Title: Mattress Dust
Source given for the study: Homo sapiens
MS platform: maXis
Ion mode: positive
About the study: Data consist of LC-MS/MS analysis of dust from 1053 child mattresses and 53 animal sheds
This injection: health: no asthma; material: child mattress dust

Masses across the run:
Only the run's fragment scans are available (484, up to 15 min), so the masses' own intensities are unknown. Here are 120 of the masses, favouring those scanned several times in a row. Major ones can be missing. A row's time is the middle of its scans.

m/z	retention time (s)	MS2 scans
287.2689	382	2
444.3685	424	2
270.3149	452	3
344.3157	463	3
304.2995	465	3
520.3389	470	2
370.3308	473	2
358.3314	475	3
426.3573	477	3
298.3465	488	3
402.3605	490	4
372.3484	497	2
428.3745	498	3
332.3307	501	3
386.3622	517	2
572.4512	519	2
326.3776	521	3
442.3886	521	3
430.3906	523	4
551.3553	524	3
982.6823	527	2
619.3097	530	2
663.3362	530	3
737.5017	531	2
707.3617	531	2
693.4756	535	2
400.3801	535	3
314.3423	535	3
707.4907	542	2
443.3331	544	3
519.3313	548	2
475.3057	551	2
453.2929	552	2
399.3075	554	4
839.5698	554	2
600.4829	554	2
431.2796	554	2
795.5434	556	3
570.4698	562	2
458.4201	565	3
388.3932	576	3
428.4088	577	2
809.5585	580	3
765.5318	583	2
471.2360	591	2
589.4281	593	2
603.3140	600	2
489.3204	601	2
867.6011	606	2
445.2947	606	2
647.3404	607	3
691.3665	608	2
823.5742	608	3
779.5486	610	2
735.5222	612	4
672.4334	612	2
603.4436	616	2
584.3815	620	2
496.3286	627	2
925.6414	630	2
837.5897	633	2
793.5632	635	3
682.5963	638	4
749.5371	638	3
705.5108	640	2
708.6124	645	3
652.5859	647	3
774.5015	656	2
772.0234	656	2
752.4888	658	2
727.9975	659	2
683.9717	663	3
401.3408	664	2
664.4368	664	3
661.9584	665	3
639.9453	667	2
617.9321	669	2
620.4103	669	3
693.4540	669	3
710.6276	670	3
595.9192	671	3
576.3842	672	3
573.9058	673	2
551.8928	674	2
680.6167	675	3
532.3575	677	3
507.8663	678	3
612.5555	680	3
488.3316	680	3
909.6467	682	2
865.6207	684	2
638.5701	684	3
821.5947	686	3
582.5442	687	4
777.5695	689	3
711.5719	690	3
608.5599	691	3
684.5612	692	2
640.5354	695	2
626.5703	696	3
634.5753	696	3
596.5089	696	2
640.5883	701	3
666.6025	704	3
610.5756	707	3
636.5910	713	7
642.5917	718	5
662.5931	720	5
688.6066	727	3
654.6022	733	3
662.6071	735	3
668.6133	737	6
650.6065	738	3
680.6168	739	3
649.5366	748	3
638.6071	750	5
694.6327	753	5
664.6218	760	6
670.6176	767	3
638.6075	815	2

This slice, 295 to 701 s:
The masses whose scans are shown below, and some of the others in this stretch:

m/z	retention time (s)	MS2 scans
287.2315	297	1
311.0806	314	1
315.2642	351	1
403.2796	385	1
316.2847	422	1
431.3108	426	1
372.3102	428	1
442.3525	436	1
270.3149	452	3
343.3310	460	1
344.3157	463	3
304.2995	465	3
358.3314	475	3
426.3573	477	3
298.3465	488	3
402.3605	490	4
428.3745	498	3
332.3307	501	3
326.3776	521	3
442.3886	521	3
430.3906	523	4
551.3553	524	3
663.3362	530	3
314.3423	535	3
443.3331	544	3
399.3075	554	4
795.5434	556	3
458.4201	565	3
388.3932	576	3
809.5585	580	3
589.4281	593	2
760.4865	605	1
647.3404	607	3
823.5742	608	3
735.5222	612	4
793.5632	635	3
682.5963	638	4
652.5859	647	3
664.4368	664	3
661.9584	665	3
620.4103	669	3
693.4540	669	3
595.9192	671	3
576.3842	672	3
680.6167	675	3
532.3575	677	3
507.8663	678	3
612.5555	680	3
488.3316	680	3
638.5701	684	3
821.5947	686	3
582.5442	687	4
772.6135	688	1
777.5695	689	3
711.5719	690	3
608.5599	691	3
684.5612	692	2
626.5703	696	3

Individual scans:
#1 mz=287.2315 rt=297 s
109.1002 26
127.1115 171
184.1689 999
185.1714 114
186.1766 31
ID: Likely carboxymethyl-dimethyl-[3-(octanoylamino)propyl]azanium, CCCCCCCC(=O)NCCC[N+](C)(C)CC(=O)[O-] (C15H30N2O3, [M+H]+).
Ranked candidates for C15H30N2O3 [M+H]+:
  carboxymethyl-dimethyl-[3-(octanoylamino)propyl]azanium, CCCCCCCC(=O)NCCC[N+](C)(C)CC(=O)[O-]: 82%
  other: 18%
Assigned peaks:
  m/z 184.1689 C11H22NO+
  m/z 127.1115 C8H15O+

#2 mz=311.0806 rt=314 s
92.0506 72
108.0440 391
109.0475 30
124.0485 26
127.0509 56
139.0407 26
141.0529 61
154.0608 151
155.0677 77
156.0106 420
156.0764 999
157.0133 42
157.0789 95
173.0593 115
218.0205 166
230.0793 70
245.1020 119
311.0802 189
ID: Likely Sulfadimethoxine, COc1cc(NS(=O)(=O)c2ccc(N)cc2)nc(OC)n1 (C12H14N4O4S, [M+H]+). Class: Benzene and substituted derivatives.
Ranked candidates for C12H14N4O4S [M+H]+:
  Sulfadimethoxine, COc1cc(NS(=O)(=O)c2ccc(N)cc2)nc(OC)n1: 78%
  sulphamoprine, COc1cc(OC)nc(NS(=O)(=O)c2ccc(N)cc2)n1: 9%
  Sulfadoxine, COc1ncnc(NS(=O)(=O)c2ccc(N)cc2)c1OC: 5%
  other: 8%
Assigned peaks:
  m/z 311.0802 C12H15N4O4S+ precursor
  m/z 245.1020 C12H13N4O2+ loss of H2O2S
  m/z 156.0764 C6H10N3O2+
  m/z 156.0106 C6H6NO2S+
  m/z 154.0608 C6H8N3O2+
  m/z 127.0509 C5H7N2O2+
  m/z 108.0440 C6H6NO+
  m/z 92.0506 C6H6N+

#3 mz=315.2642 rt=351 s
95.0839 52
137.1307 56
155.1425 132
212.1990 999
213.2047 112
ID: [M+H]+ of C17H34N2O3; best candidate, uncertain: 2-[3-(decanoylamino)propyl-dimethylazaniumyl]acetate, CCCCCCCCCC(=O)NCCC[N+](C)(C)CC(=O)[O-].
Ranked candidates for C17H34N2O3 [M+H]+:
  2-[3-(decanoylamino)propyl-dimethylazaniumyl]acetate, CCCCCCCCCC(=O)NCCC[N+](C)(C)CC(=O)[O-]: 54%
  other: 46%
Assigned peaks:
  m/z 212.1990 C13H26NO+
  m/z 155.1425 C10H19O+
  m/z 137.1307 C10H17+
  m/z 95.0839 C7H11+

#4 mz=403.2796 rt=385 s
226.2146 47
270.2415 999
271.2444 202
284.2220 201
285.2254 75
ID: [M+H]+ of C20H38N2O6; probably CCCCCCCCCCCC(=O)N(CCO)CCN(CC(=O)O)CC(=O)O or a near isomer. Class: Carboxylic acids and derivatives.
Assigned peaks:
  m/z 284.2220 C16H30NO3+
  m/z 270.2415 C16H32NO2+
  m/z 226.2146 C14H28NO+

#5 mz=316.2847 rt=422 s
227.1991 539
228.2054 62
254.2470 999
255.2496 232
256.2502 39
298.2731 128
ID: C18H38NO3+; most likely C18H37NO3 as [M+H]+. No structure assigned. Class: Fatty Acyls.
Ranked candidates for C18H37NO3 [M+H]+:
  N-ethyl-N-[2-(2-hydroxyethoxy)ethyl]dodecanamide, CCCCCCCCCCCC(=O)N(CC)CCOCCO: 16%
  N-[2-(2-hydroxyethoxy)ethyl]tetradecanamide, CCCCCCCCCCCCCC(=O)NCCOCCO: 5%
  other: 79%
Assigned peaks:
  m/z 298.2731 C18H36NO2+ loss of H2O
  m/z 254.2470 C16H32NO+ loss of C2H6O2
  m/z 227.1991 C14H27O2+ loss of C4H11NO

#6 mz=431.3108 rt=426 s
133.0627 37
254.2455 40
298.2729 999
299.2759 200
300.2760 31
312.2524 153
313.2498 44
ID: [M+H]+ of C22H42N2O6; a weak lead is CCCCCCCCCCCCCC(=O)N(CCO)CCN(CC(=O)O)CC(=O)O or something close to it. Class: Carboxylic acids and derivatives.
Assigned peaks:
  m/z 313.2498 C17H33N2O3+
  m/z 312.2524 C18H34NO3+
  m/z 298.2729 C18H36NO2+

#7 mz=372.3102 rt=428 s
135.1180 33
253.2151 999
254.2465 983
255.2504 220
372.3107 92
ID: Tentative composition C21H42NO4+.
Ranked candidates for C21H42NO4 [M]+:
  CCCCCCCCCCCC(CC(=O)OCC[N+](C)(C)C)OC(C)=O (in silico): 11%
  other: 89%
Assigned peaks:
  m/z 372.3107 C21H42NO4+ precursor
  m/z 254.2465 C16H32NO+
  m/z 253.2151 C16H29O2+

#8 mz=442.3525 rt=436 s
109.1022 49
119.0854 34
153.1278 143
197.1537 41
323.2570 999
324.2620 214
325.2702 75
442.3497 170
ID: Candidate ion formulas, none certain: C25H48NO5+, score 0.83. If C25H48NO5+: peaks explained: 325.2702 C20H37O3+, 323.2570 C20H35O3+, 197.1537 C12H21O2+, 153.1278 C10H17O+, 109.1022 C8H13+.

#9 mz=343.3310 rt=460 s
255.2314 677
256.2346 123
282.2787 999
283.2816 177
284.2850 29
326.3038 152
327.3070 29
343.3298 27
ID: C20H43N2O2+; most likely C20H42N2O2 as [M+H]+. No structure assigned.
Assigned peaks:
  m/z 343.3298 C20H43N2O2+ precursor
  m/z 326.3038 C20H40NO2+ loss of NH3
  m/z 282.2787 C18H36NO+ loss of C2H7NO
  m/z 255.2314 C16H31O2+ loss of C4H12N2

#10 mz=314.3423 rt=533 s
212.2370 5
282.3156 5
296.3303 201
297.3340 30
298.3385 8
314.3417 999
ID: C20H44NO+; most likely C20H43NO as [M+H]+. No structure assigned.
Assigned peaks:
  m/z 314.3417 C20H44NO+ precursor
  m/z 296.3303 C20H42N+ loss of H2O

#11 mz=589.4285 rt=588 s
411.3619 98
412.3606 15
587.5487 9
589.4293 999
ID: [M+Na]+ of C30H62O9; a weak lead is CCCCCCCCCCCCCCOCCOCCOCCOCCOCCOCCOCCOCCO or something close to it. A better scan would help confirm this.

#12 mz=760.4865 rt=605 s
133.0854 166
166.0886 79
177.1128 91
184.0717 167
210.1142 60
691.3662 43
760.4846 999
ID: Precursor ion composition C43H71NO8P+; no structure assigned.
Assigned peaks:
  m/z 760.4846 C43H71NO8P+ precursor
  m/z 210.1142 C11H16NO3+
  m/z 184.0717 C5H15NO4P+

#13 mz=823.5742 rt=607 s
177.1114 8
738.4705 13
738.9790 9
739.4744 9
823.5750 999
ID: C41H84NaO14+; most likely C41H84O14 as [M+Na]+. No structure assigned. This ion alone may not settle the call.
Assigned peaks:
  m/z 823.5750 C41H84NaO14+ precursor
  m/z 739.4744 C35H72NaO14+ loss of C6H12
  m/z 177.1114 C8H17O4+

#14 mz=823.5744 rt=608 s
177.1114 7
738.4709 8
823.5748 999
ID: C41H84NaO14+; most likely C41H84O14 as [M+Na]+. No structure assigned. Class: Organooxygen compounds. This ion alone may not settle the call.
Assigned peaks:
  m/z 823.5748 C41H84NaO14+ precursor
  m/z 177.1114 C8H17O4+

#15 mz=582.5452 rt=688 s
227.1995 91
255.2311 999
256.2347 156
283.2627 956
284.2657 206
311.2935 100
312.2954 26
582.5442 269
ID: Tentative composition C36H72NO4+. Class: Fatty Acyls.
Assigned peaks:
  m/z 582.5442 C36H72NO4+ precursor
  m/z 311.2935 C20H39O2+
  m/z 283.2627 C18H35O2+
  m/z 255.2311 C16H31O2+
  m/z 227.1995 C14H27O2+

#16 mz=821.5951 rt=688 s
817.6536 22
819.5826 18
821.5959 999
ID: Tentative composition C42H86NaO13+. This ion alone may not settle the call.

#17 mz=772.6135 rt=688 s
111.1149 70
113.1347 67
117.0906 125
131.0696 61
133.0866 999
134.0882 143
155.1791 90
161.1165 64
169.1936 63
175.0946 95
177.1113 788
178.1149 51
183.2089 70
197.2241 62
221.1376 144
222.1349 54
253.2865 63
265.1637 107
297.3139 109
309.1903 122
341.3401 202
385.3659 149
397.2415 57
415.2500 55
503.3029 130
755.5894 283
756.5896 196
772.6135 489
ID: C40H86NO12+; most likely C40H82O12 as [M+NH4]+. No structure assigned. Class: Organooxygen compounds.
Ranked candidates for C40H82O12 [M+NH4]+:
  CCCCCCCCCCCCCCCCCCOCCOCCOCCOCCOCCOCCOCCOCCOCCOCCOCCO: 45%
  other: 55%
Assigned peaks:
  m/z 772.6135 C40H86NO12+ precursor
  m/z 756.5896 C39H82NO12+ loss of CH4
  m/z 755.5894 C40H83O12+ loss of NH3
  m/z 503.3029 C22H47O12+
  m/z 385.3659 C24H49O3+
  m/z 341.3401 C22H45O2+
  m/z 309.1903 C14H29O7+
  m/z 297.3139 C20H41O+
  m/z 265.1637 C12H25O6+
  m/z 253.2865 C18H37+
  m/z 222.1349 C9H20NO5+
  m/z 221.1376 C10H21O5+
  m/z 197.2241 C14H29+
  m/z 183.2089 C13H27+
  m/z 177.1113 C8H17O4+
  m/z 175.0946 C8H15O4+
  m/z 169.1936 C12H25+
  m/z 161.1165 C8H17O3+
  m/z 155.1791 C11H23+
  m/z 133.0866 C6H13O3+
  m/z 131.0696 C6H11O3+
  m/z 117.0906 C6H13O2+
  m/z 111.1149 C8H15+

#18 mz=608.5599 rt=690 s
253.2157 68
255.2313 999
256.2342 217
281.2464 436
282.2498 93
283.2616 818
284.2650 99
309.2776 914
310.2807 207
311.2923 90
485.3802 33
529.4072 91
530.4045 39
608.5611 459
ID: Tentative composition C38H74NO4+.
Ranked candidates for C38H74NO4 [M]+:
  CCCCCCCCC=CCCCCCCCC(=O)OCC[N+](C)(C)CCOC(=O)CCCCCCCCCCCCC (in silico): 20%
  other: 80%
Assigned peaks:
  m/z 608.5611 C38H74NO4+ precursor
  m/z 311.2923 C20H39O2+
  m/z 309.2776 C20H37O2+
  m/z 283.2616 C18H35O2+
  m/z 281.2464 C18H33O2+
  m/z 255.2313 C16H31O2+
  m/z 253.2157 C16H29O2+

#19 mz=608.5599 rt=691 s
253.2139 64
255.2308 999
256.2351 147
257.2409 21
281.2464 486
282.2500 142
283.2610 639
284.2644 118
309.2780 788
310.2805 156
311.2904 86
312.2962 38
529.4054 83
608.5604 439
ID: Tentative composition C38H74NO4+.
Ranked candidates for C38H74NO4 [M]+:
  CCCCCCCCC=CCCCCCCCC(=O)OCC[N+](C)(C)CCOC(=O)CCCCCCCCCCCCC (in silico): 20%
  other: 80%
Assigned peaks:
  m/z 608.5604 C38H74NO4+ precursor
  m/z 309.2780 C20H37O2+
  m/z 283.2610 C18H35O2+
  m/z 281.2464 C18H33O2+
  m/z 255.2308 C16H31O2+
  m/z 253.2139 C16H29O2+

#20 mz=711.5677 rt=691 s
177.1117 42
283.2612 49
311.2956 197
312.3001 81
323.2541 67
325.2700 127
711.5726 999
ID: Candidate ion formulas, none certain: C42H80O6P+, score 0.41.

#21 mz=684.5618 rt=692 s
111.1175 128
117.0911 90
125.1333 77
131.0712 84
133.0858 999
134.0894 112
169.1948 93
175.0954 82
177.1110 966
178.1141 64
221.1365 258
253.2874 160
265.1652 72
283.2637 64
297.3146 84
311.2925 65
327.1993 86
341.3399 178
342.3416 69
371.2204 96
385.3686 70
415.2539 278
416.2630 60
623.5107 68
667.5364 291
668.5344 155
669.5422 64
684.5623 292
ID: C36H78NO10+; most likely C36H74O10 as [M+NH4]+. No structure assigned. Class: Organooxygen compounds.
Ranked candidates for C36H74O10 [M+NH4]+:
  CCCCCCCCCCCCCCCCCCOCCOCCOCCOCCOCCOCCOCCOCCOCCO: 50%
  other: 50%
Assigned peaks:
  m/z 684.5623 C36H78NO10+ precursor
  m/z 668.5344 C35H74NO10+ loss of CH4
  m/z 667.5364 C36H75O10+ loss of NH3
  m/z 623.5107 C34H71O9+ loss of C2H7NO
  m/z 415.2539 C18H39O10+
  m/z 341.3399 C22H45O2+
  m/z 327.1993 C14H31O8+
  m/z 311.2925 C20H39O2+
  m/z 297.3146 C20H41O+
  m/z 283.2637 C18H35O2+
  m/z 265.1652 C12H25O6+
  m/z 253.2874 C18H37+
  m/z 175.0954 C8H15O4+
  m/z 169.1948 C12H25+
  m/z 131.0712 C6H11O3+
  m/z 125.1333 C9H17+
  m/z 117.0911 C6H13O2+
  m/z 111.1175 C8H15+

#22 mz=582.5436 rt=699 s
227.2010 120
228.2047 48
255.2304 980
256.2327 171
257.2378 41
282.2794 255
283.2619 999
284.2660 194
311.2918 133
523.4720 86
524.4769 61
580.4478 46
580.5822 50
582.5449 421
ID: Tentative composition C36H72NO4+. Class: Fatty Acyls.
Assigned peaks:
  m/z 582.5449 C36H72NO4+ precursor
  m/z 523.4720 C33H63O4+ loss of C3H9N
  m/z 311.2918 C20H39O2+
  m/z 283.2619 C18H35O2+
  m/z 282.2794 C18H36NO+
  m/z 255.2304 C16H31O2+
  m/z 227.2010 C14H27O2+

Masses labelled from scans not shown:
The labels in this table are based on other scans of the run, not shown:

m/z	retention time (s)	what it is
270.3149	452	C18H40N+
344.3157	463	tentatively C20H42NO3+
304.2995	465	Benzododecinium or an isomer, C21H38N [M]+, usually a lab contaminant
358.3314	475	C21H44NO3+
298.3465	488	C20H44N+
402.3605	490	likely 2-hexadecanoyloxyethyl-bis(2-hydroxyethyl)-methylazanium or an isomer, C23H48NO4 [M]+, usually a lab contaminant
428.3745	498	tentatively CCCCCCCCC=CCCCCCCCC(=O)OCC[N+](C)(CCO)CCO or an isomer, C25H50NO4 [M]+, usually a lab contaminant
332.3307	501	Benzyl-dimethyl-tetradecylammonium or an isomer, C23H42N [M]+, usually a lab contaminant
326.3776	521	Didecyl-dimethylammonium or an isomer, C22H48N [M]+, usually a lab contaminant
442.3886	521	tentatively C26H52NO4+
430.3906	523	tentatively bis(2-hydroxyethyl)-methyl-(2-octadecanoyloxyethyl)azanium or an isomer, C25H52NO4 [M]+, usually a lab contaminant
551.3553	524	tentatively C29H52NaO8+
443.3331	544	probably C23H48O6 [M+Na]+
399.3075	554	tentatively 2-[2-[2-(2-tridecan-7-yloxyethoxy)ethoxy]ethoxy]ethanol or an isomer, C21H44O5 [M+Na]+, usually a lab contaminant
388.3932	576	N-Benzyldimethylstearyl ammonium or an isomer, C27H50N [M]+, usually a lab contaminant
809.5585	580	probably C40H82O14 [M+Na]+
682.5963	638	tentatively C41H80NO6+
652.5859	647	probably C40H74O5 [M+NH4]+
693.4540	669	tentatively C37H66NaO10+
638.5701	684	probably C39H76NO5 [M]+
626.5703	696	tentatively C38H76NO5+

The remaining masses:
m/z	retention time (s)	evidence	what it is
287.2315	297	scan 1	likely carboxymethyl-dimethyl-[3-(octanoylamino)propyl]azanium, C15H30N2O3 [M+H]+, usually a lab contaminant
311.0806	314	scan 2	likely Sulfadimethoxine, C12H14N4O4S [M+H]+, often an added standard
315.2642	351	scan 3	tentatively 2-[3-(decanoylamino)propyl-dimethylazaniumyl]acetate, C17H34N2O3 [M+H]+, usually a lab contaminant
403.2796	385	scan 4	likely CCCCCCCCCCCC(=O)N(CCO)CCN(CC(=O)O)CC(=O)O or an isomer, C20H38N2O6 [M+H]+, usually a lab contaminant
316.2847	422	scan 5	probably C18H37NO3 [M+H]+
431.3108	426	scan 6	tentatively CCCCCCCCCCCCCC(=O)N(CCO)CCN(CC(=O)O)CC(=O)O or an isomer, C22H42N2O6 [M+H]+, usually a lab contaminant
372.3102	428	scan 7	tentatively C21H42NO4+
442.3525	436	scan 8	unassigned
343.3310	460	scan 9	probably C20H42N2O2 [M+H]+
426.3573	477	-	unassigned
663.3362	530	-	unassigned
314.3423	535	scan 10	probably C20H43NO [M+H]+
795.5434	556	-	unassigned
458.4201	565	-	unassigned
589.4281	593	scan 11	tentatively CCCCCCCCCCCCCCOCCOCCOCCOCCOCCOCCOCCOCCO or an isomer, C30H62O9 [M+Na]+, usually a lab contaminant
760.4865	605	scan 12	C43H71NO8P+, in a PEG-type series, so probably a contaminant
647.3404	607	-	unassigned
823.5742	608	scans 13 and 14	probably C41H84O14 [M+Na]+
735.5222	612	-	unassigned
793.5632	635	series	likely an ethoxylated polymer, in a series with steps of C2H4O
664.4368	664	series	likely an ethoxylated polymer, in a series with steps of C2H4O
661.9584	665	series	likely an ethoxylated polymer, in a series with steps of C2H4O
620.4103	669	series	likely an ethoxylated polymer, in a series with steps of C2H4O
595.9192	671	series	likely an ethoxylated polymer, in a series with steps of C2H4O
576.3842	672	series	likely an ethoxylated polymer, in a series with steps of C2H4O
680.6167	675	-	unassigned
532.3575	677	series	likely an ethoxylated polymer, in a series with steps of C2H4O
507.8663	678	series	likely an ethoxylated polymer, in a series with steps of C2H4O
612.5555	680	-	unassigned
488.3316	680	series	likely an ethoxylated polymer, in a series with steps of C2H4O
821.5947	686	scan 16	tentatively C42H86NaO13+
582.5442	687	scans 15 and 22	tentatively C36H72NO4+
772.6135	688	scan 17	probably C40H82O12 [M+NH4]+
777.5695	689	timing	probably [M+Na]+ of the molecule that gives 772.6135 (C40H82O12)
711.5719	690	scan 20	unassigned
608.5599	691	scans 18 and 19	tentatively C38H74NO4+
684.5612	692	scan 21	probably C36H74O10 [M+NH4]+

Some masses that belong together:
- At 688 s, 2 masses probably come from one molecule, C40H82O12: 772.6135 [M+NH4]+ and 777.5695 [M+Na]+.